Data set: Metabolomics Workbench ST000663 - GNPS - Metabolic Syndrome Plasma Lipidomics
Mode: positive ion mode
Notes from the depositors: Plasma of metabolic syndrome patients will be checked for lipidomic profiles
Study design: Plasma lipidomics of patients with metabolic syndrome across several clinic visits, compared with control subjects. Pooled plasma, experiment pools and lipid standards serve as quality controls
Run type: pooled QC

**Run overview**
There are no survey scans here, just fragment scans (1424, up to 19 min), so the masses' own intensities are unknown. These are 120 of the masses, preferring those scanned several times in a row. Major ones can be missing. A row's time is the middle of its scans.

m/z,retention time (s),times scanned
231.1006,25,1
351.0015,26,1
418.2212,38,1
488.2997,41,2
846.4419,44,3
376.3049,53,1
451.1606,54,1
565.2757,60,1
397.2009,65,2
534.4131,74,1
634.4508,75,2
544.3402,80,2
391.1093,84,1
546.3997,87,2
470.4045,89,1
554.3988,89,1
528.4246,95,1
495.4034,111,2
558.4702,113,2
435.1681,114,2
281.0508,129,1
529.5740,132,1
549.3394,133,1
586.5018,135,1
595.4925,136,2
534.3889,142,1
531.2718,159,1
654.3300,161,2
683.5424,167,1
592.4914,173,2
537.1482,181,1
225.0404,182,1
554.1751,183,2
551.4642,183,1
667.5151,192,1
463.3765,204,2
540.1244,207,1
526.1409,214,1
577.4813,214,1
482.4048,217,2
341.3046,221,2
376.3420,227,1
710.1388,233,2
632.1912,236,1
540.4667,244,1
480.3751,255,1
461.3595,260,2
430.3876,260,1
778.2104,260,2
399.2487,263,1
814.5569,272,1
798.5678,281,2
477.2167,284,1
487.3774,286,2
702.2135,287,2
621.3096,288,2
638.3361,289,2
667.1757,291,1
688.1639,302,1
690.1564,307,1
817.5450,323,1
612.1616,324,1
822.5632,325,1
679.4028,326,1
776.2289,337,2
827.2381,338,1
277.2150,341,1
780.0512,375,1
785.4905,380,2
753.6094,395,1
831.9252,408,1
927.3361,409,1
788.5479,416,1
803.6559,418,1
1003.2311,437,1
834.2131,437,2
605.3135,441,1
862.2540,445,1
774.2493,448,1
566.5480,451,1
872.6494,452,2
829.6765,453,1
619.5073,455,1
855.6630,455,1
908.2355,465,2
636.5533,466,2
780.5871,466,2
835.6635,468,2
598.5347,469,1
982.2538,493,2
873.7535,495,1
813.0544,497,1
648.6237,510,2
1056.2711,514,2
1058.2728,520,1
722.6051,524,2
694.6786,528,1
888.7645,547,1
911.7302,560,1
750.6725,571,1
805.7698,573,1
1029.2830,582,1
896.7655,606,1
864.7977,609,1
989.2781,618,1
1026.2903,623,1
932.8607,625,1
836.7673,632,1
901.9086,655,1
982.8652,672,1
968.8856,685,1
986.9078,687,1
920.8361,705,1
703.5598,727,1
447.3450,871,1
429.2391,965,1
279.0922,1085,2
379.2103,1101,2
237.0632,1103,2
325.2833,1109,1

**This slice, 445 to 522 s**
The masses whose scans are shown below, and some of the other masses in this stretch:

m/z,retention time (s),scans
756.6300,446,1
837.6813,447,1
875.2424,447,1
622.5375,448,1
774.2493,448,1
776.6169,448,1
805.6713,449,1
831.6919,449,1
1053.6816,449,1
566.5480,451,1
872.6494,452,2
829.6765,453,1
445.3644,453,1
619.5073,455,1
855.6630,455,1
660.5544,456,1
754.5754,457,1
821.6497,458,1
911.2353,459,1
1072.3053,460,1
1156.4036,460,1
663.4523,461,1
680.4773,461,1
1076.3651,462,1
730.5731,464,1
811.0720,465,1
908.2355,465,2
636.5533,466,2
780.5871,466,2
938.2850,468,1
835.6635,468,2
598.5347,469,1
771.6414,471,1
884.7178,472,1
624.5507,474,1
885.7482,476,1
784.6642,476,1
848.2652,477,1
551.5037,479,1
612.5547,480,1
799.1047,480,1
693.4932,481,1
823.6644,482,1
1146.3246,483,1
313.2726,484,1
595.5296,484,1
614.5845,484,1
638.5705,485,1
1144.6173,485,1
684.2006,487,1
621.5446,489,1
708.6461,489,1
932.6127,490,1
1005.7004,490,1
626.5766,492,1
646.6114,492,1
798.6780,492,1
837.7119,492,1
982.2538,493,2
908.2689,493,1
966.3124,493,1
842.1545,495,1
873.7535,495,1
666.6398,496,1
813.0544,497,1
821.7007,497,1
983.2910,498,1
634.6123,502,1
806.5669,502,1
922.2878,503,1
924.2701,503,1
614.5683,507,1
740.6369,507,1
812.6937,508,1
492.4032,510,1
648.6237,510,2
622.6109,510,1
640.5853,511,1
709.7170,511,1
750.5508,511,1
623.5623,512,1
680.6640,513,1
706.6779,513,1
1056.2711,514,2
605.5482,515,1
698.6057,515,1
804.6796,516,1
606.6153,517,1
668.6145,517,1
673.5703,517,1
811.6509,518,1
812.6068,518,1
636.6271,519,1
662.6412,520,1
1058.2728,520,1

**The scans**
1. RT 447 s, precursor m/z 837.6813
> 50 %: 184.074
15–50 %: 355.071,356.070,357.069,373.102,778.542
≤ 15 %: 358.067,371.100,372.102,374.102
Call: Ion formula probably C49H94N2O6P+. A better scan would help confirm this.

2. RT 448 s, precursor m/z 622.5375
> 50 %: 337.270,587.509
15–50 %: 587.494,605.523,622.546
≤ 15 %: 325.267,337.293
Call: Ion formula C38H72NO5+; adduct and structure open. A better scan would help confirm this.

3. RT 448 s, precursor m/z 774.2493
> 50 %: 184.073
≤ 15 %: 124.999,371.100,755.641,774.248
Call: Likely siloxane background ion. A better scan would help confirm this.

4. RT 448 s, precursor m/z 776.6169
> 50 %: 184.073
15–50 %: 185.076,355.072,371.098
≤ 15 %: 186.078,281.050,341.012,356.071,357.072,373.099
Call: Fragments are those of a phosphatidylcholine. Mass fits PC 35:0, C43H86NO8P, as [M+H]+.
Peak assignments: 184.073 = C5H15NO4P+

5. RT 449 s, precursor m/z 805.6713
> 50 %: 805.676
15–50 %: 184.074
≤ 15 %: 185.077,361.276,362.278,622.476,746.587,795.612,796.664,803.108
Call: Ion formula probably C45H94N2O7P+.
Peak assignments: 805.676 = precursor; 184.074 = C5H15NO4P+

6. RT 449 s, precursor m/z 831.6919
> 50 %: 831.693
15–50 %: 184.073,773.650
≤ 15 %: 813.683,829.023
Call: C47H96N2O7P+; most likely C47H95N2O7P as [M+H]+. No structure assigned. A better scan would help confirm this.
Peak assignments: 831.693 = precursor; 773.650 = C44H90N2O6P+; 184.073 = C5H15NO4P+

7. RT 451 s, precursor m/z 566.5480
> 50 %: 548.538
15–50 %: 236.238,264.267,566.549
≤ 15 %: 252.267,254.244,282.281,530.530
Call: Lipid: Cer 36:1;O2 (C36H71NO3, [M+H]+).
Peak assignments: 566.549 = precursor; 548.538 = C36H70NO2+; 530.530 = C36H68NO+; 282.281 = C18H36NO+; 236.238 = C16H30N+

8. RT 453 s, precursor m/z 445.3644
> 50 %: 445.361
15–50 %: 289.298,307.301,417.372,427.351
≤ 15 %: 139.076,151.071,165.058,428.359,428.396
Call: Precursor loses CO to 417.372. Formula candidates: C24H49N2O5+ 0.67. Top candidate: [M+H]+ of C24H48N2O5. If C24H49N2O5+: fragments: 427.351 C24H47N2O4+, 417.372 C23H49N2O4+, 307.301 C21H39O+, 151.071 C4H11N2O4+, 139.076 C8H11O2+.

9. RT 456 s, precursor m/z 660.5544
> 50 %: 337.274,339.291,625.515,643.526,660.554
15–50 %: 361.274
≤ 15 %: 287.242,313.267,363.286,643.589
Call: [M+NH4]+ of DG 38:5, C41H70O5 (rule-based lipid annotation). Only the total of carbons and double bonds is known.
Peak assignments: 660.554 = precursor; 643.526 = C41H71O5+; 361.274 = C23H37O3+; 339.291 = C21H39O3+; 337.274 = C21H37O3+

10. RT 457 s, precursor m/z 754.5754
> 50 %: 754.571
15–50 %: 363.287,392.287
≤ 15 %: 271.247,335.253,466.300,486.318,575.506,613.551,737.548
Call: Ion formula C43H81NO7P+; adduct and structure open. A better scan would help confirm this.

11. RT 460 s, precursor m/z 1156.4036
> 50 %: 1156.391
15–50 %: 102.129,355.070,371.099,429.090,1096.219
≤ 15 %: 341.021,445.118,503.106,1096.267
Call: Small ions: 102.129 C6H16N+.

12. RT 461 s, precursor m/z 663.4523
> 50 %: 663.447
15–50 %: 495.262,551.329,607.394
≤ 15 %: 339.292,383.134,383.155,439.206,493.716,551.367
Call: Level 2: Tris(2,4-di-tert-butylphenyl)phosphate | C42H63O4P | [M+H]+ | CC(C)(C)c1ccc(OP(=O)(Oc2ccc(C(C)(C)C)cc2C(C)(C)C)Oc2ccc(C(C)(C)C)cc2C(C)(C)C)c(C(C)(C)C)c1. (Organic acids and derivatives / Organic phosphoric acids and derivatives).
Peak assignments: 663.447 = precursor; 607.394 = C38H56O4P+; 551.329 = C34H48O4P+; 439.206 = C26H32O4P+

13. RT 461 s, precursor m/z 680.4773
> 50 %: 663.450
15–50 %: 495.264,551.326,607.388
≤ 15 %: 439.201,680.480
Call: Comes out with scan 12, and the two masses fit one molecule, C42H63O4P, as [M+H]+ there and [M+NH4]+ here. [M+NH4]+ of C42H63O4P; probably Tris(2,4-di-tert-butylphenyl)phosphate, CC(C)(C)c1ccc(OP(=O)(Oc2ccc(C(C)(C)C)cc2C(C)(C)C)Oc2ccc(C(C)(C)C)cc2C(C)(C)C)c(C(C)(C)C)c1 or a near isomer. Class: Organic phosphoric acids and derivatives.
Peak assignments: 680.480 = precursor; 663.450 = C42H64O4P+; 607.388 = C38H56O4P+; 551.326 = C34H48O4P+; 495.264 = C30H40O4P+; 439.201 = C26H32O4P+
Ranked candidates for C42H63O4P [M+NH4]+: Tris(2,4-di-tert-butylphenyl)phosphate, CC(C)(C)c1ccc(OP(=O)(Oc2ccc(C(C)(C)C)cc2C(C)(C)C)Oc2ccc(C(C)(C)C)cc2C(C)(C)C)c(C(C)(C)C)c1 0.39; tris(3,5-ditert-butylphenyl) phosphate, CC(C)(C)c1cc(OP(=O)(Oc2cc(C(C)(C)C)cc(C(C)(C)C)c2)Oc2cc(C(C)(C)C)cc(C(C)(C)C)c2)cc(C(C)(C)C)c1 0.04; something else 0.57

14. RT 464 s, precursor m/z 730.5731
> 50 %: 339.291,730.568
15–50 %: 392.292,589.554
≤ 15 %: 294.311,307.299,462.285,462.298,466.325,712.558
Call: [M+H]+ of C41H80NO7P. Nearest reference: PE O-36:2; the fit is partial. Only the total of carbons and double bonds is known. Belongs to ether phosphatidylethanolamine.
Peak assignments: 730.568 = precursor; 589.554 = C39H73O3+; 462.298 = C23H45NO6P+; 392.292 = C20H43NO4P+; 339.291 = C21H39O3+

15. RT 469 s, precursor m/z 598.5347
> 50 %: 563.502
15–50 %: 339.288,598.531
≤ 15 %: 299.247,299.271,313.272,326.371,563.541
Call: C36H72NO5+; most likely C36H68O5 as [M+NH4]+. No structure assigned. Class: Glycerolipids.
Peak assignments: 563.502 = C36H67O4+; 339.288 = C21H39O3+; 313.272 = C19H37O3+

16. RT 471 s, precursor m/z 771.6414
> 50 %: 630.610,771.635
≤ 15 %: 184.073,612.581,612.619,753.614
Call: C44H88N2O6P+; most likely C44H87N2O6P as [M+H]+. No structure assigned.
Peak assignments: 771.635 = precursor; 184.073 = C5H15NO4P+

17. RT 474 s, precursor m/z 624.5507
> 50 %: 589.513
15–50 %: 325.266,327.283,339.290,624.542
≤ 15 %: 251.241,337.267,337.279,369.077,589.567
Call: Ion formula probably C38H74NO5+. A better scan would help confirm this.

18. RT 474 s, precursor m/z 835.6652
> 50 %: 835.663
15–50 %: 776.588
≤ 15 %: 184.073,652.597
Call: Ion formula C47H93N2NaO6P+; adduct and structure open. A better scan would help confirm this.

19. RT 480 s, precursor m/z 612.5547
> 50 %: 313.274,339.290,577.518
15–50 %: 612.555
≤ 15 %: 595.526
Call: Level 3: DG 16:0_18:1 | C37H70O5 | [M+NH4]+.
Peak assignments: 612.555 = precursor; 577.518 = C37H69O4+; 339.290 = C21H39O3+; 313.274 = C19H37O3+

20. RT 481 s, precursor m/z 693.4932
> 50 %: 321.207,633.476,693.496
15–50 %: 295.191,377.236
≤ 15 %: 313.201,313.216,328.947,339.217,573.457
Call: Precursor loses C2H4O2 to 633.476. Formula candidates: C39H70N2O6P+ 0.13.

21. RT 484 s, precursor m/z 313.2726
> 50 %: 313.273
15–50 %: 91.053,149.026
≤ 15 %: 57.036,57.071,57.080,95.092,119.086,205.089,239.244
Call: Ion formula C19H37O3+; adduct and structure open. A better scan would help confirm this.

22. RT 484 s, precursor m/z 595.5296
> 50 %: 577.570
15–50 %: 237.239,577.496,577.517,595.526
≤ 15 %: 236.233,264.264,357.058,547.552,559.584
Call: Appears at about the same time as scan 19, and together they fit one molecule, C37H70O5, as [M+NH4]+ there and [M+H]+ here. So this ion is probably C37H71O5+.

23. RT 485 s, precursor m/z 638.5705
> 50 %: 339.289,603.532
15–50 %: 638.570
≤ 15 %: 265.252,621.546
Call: The fragments point to diacylglycerol: DG 18:1_18:1, C39H72O5, [M+NH4]+. Double-bond positions are not determined.
Peak assignments: 638.570 = precursor; 621.546 = C39H73O5+; 603.532 = C39H71O4+; 339.289 = C21H39O3+

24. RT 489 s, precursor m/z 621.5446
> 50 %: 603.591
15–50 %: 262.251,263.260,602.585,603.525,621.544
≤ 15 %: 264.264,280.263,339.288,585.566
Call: Comes out with scan 23, and together they fit one molecule, C39H72O5, as [M+NH4]+ there and [M+H]+ here. So this ion is probably C39H73O5+.

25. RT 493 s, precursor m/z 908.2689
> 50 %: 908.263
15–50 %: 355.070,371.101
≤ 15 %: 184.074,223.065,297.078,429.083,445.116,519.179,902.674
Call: Likely siloxane background ion.

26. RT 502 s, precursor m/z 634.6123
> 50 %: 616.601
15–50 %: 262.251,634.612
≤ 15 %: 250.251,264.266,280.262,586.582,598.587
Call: C41H80NO3+; most likely C41H79NO3 as [M+H]+. No structure assigned. A better scan would help confirm this.
Peak assignments: 634.612 = precursor; 616.601 = C41H78NO2+

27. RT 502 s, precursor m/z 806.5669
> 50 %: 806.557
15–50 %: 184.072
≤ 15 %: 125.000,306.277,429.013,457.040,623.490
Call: [M+H]+ of PC 38:6, C46H80NO8P (rule-based lipid annotation).

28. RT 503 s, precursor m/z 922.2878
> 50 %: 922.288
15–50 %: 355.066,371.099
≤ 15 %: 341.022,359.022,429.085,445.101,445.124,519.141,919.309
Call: Likely siloxane background ion.

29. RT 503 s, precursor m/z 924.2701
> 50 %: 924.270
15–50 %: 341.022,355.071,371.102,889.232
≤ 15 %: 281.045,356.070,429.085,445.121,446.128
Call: Likely siloxane background ion.

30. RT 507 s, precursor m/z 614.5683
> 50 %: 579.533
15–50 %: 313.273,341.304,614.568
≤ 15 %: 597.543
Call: C37H76NO5+; most likely C37H72O5 as [M+NH4]+. No structure assigned. Class: Glycerolipids.
Peak assignments: 614.568 = precursor; 579.533 = C37H71O4+; 341.304 = C21H41O3+; 313.273 = C19H37O3+

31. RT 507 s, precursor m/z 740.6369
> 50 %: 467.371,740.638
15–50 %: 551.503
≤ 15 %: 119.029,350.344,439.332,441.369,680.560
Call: Ion formula probably C44H86NO7+.
Peak assignments: 740.638 = precursor; 551.503 = C35H67O4+; 467.371 = C28H51O5+; 350.344 = C23H44NO+

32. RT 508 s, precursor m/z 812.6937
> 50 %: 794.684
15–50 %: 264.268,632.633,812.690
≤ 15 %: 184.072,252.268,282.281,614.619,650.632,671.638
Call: C48H94NO8+; most likely C48H93NO8 as [M+H]+. No structure assigned. Class: Sphingolipids.
Peak assignments: 812.690 = precursor; 794.684 = C48H92NO7+; 632.633 = C42H82NO2+; 264.268 = C18H34N+

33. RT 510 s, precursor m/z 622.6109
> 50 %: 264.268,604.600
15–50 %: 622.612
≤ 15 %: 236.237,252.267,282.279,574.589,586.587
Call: Level 3: Cer 18:1;O2/22:0 | C40H79NO3 | [M+H]+. Double-bond positions are not determined.
Peak assignments: 622.612 = precursor; 604.600 = C40H78NO2+; 282.279 = C18H36NO+; 264.268 = C18H34N+

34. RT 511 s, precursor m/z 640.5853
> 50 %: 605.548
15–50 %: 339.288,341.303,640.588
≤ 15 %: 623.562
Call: Level 3: DG 18:0_18:1 | C39H74O5 | [M+NH4]+.
Peak assignments: 640.588 = precursor; 623.562 = C39H75O5+; 605.548 = C39H73O4+; 341.303 = C21H41O3+; 339.288 = C21H39O3+

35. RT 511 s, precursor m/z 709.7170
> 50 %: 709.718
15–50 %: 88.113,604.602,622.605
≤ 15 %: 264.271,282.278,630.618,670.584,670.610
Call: Small ions: 88.113 C5H14N+. Formula candidates: C45H93N2O3+ 0.15.

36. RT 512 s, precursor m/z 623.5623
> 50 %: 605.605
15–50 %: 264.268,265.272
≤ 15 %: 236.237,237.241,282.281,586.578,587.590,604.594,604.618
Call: Comes out with scan 34, and the two masses fit one molecule, C39H74O5, as [M+NH4]+ there and [M+H]+ here. That would make the ion C39H75O5+.

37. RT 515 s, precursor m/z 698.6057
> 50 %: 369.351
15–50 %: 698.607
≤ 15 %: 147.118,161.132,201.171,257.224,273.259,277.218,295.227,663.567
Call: C45H80NO4+; most likely C45H76O4 as [M+NH4]+. No structure assigned. Class: Steroids and steroid derivatives.
Peak assignments: 698.607 = precursor; 663.567 = C45H75O3+; 369.351 = C27H45+; 295.227 = C18H31O3+; 161.132 = C12H17+

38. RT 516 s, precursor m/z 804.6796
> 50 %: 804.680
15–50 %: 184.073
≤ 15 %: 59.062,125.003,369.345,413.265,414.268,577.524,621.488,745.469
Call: [M+H]+ of PC O-38:0, C46H94NO7P (rule-based lipid annotation). Only the total of carbons and double bonds is known.
Peak assignments: 804.680 = precursor; 621.488 = C34H70O7P+; 413.265 = C19H42O7P+; 184.073 = C5H15NO4P+

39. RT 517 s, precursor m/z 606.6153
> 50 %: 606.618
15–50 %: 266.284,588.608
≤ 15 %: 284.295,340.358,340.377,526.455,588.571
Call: Ion formula C40H80NO2+; adduct and structure open. Class: Sphingolipids.
Peak assignments: 606.618 = precursor; 588.608 = C40H78NO+; 340.358 = C22H46NO+; 284.295 = C18H38NO+; 266.284 = C18H36N+

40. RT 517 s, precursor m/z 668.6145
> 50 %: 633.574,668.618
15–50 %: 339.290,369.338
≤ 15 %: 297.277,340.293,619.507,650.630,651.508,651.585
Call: Ion formula C41H82NO5+; adduct and structure open.

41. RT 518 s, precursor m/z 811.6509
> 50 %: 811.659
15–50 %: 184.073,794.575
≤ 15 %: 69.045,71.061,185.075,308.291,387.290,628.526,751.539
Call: Small ions: 71.061 C3H7N2+, 69.045 C3H5N2+.

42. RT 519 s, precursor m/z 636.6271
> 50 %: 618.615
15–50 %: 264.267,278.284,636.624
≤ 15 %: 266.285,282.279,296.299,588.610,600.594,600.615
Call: C41H82NO3+; most likely C41H81NO3 as [M+H]+. No structure assigned.
Peak assignments: 636.624 = precursor; 618.615 = C41H80NO2+; 588.610 = C40H78NO+; 282.279 = C18H36NO+; 278.284 = C19H36N+; 264.267 = C18H34N+

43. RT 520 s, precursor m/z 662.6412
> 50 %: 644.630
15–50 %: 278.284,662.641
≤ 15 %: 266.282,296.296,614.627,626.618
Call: Ion formula probably C43H84NO3+. A better scan would help confirm this.

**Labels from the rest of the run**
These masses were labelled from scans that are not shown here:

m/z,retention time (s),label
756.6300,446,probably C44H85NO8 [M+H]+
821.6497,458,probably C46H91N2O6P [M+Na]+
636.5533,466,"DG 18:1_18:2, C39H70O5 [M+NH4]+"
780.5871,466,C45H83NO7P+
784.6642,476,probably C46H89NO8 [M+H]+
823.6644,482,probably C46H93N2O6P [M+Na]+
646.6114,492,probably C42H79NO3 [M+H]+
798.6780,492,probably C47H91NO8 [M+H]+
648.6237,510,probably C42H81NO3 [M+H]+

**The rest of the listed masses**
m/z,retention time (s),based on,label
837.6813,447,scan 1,tentatively C49H94N2O6P+
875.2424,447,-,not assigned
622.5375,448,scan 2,probably C38H72NO5+
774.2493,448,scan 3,probably a siloxane background ion
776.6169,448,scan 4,"PC 35:0, C43H86NO8P [M+H]+"
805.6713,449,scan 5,tentatively C45H94N2O7P+
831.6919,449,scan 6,probably C47H95N2O7P [M+H]+
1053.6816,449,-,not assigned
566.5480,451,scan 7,"Cer 36:1;O2, C36H71NO3 [M+H]+"
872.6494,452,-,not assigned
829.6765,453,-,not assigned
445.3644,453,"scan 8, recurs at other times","not assigned (perhaps background, or a peak's tail)"
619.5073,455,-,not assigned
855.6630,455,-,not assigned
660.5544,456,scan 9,"DG 38:5, C41H70O5 [M+NH4]+"
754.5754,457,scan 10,probably C43H81NO7P+
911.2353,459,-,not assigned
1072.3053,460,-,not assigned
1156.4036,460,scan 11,not assigned
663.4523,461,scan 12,"putatively Tris(2,4-di-tert-butylphenyl)phosphate, C42H63O4P [M+H]+, usually a lab contaminant"
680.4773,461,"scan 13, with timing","probably [M+NH4]+ of the molecule that gives 663.4523 (putatively Tris(2,4-di-tert-butylphenyl)phosphate), usually a lab contaminant"
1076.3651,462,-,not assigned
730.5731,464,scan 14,"tentatively PE O-36:2 or an isomer, C41H80NO7P [M+H]+"
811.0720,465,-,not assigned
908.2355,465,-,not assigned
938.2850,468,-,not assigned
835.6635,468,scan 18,probably C47H93N2NaO6P+
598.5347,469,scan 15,probably C36H68O5 [M+NH4]+
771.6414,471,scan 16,probably C44H87N2O6P [M+H]+
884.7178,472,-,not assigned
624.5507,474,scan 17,tentatively C38H74NO5+
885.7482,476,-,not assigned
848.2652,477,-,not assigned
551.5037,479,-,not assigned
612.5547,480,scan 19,"DG 16:0_18:1, C37H70O5 [M+NH4]+"
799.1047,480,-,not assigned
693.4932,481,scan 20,not assigned
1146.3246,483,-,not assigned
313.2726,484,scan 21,probably C19H37O3+
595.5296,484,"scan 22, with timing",probably [M+H]+ of the molecule that gives 612.5547 (DG 16:0_18:1)
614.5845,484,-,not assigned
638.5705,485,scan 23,"DG 18:1_18:1, C39H72O5 [M+NH4]+"
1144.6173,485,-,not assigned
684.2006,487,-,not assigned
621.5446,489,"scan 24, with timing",probably [M+H]+ of the molecule that gives 638.5705 (DG 18:1_18:1)
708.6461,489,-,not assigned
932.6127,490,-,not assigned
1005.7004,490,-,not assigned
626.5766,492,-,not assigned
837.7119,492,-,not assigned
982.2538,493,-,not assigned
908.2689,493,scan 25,probably a siloxane background ion
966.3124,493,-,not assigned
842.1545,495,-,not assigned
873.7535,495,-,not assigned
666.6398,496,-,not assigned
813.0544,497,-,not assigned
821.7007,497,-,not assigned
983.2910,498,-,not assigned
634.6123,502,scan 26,probably C41H79NO3 [M+H]+
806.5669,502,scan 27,"PC 38:6, C46H80NO8P [M+H]+"
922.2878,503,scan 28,probably a siloxane background ion
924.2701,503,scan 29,probably a siloxane background ion
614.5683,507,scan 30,probably C37H72O5 [M+NH4]+
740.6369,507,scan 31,tentatively C44H86NO7+
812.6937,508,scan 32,probably C48H93NO8 [M+H]+
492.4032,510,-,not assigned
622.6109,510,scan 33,"Cer 18:1;O2/22:0, C40H79NO3 [M+H]+"
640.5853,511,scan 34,"DG 18:0_18:1, C39H74O5 [M+NH4]+"
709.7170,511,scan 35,not assigned
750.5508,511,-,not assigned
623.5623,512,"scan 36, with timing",probably [M+H]+ of the molecule that gives 640.5853 (DG 18:0_18:1)
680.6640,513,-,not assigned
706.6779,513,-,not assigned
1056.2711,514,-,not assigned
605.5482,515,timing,probably [M+H-H2O]+ of the molecule that gives 640.5853 (DG 18:0_18:1)
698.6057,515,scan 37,probably C45H76O4 [M+NH4]+
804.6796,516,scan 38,"PC O-38:0, C46H94NO7P [M+H]+"
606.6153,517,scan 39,C40H80NO2+
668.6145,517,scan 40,probably C41H82NO5+
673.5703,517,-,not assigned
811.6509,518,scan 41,not assigned
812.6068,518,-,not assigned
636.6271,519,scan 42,probably C41H81NO3 [M+H]+
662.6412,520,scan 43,tentatively C43H84NO3+
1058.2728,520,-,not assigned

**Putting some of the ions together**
- At 461 s, 2 masses probably come from one molecule, putatively Tris(2,4-di-tert-butylphenyl)phosphate (C42H63O4P), usually a lab contaminant: 663.4523 [M+H]+ and 680.4773 [M+NH4]+.
- At 480 s, 2 masses probably come from one molecule, DG 16:0_18:1 (C37H70O5): 612.5547 [M+NH4]+ and 595.5296 [M+H]+.
- At 485 s, 2 masses probably come from one molecule, DG 18:1_18:1 (C39H72O5): 638.5705 [M+NH4]+ and 621.5446 [M+H]+.
- At 511 s, 3 masses probably come from one molecule, DG 18:0_18:1 (C39H74O5): 640.5853 [M+NH4]+, 623.5623 [M+H]+ and 605.5482 [M+H-H2O]+.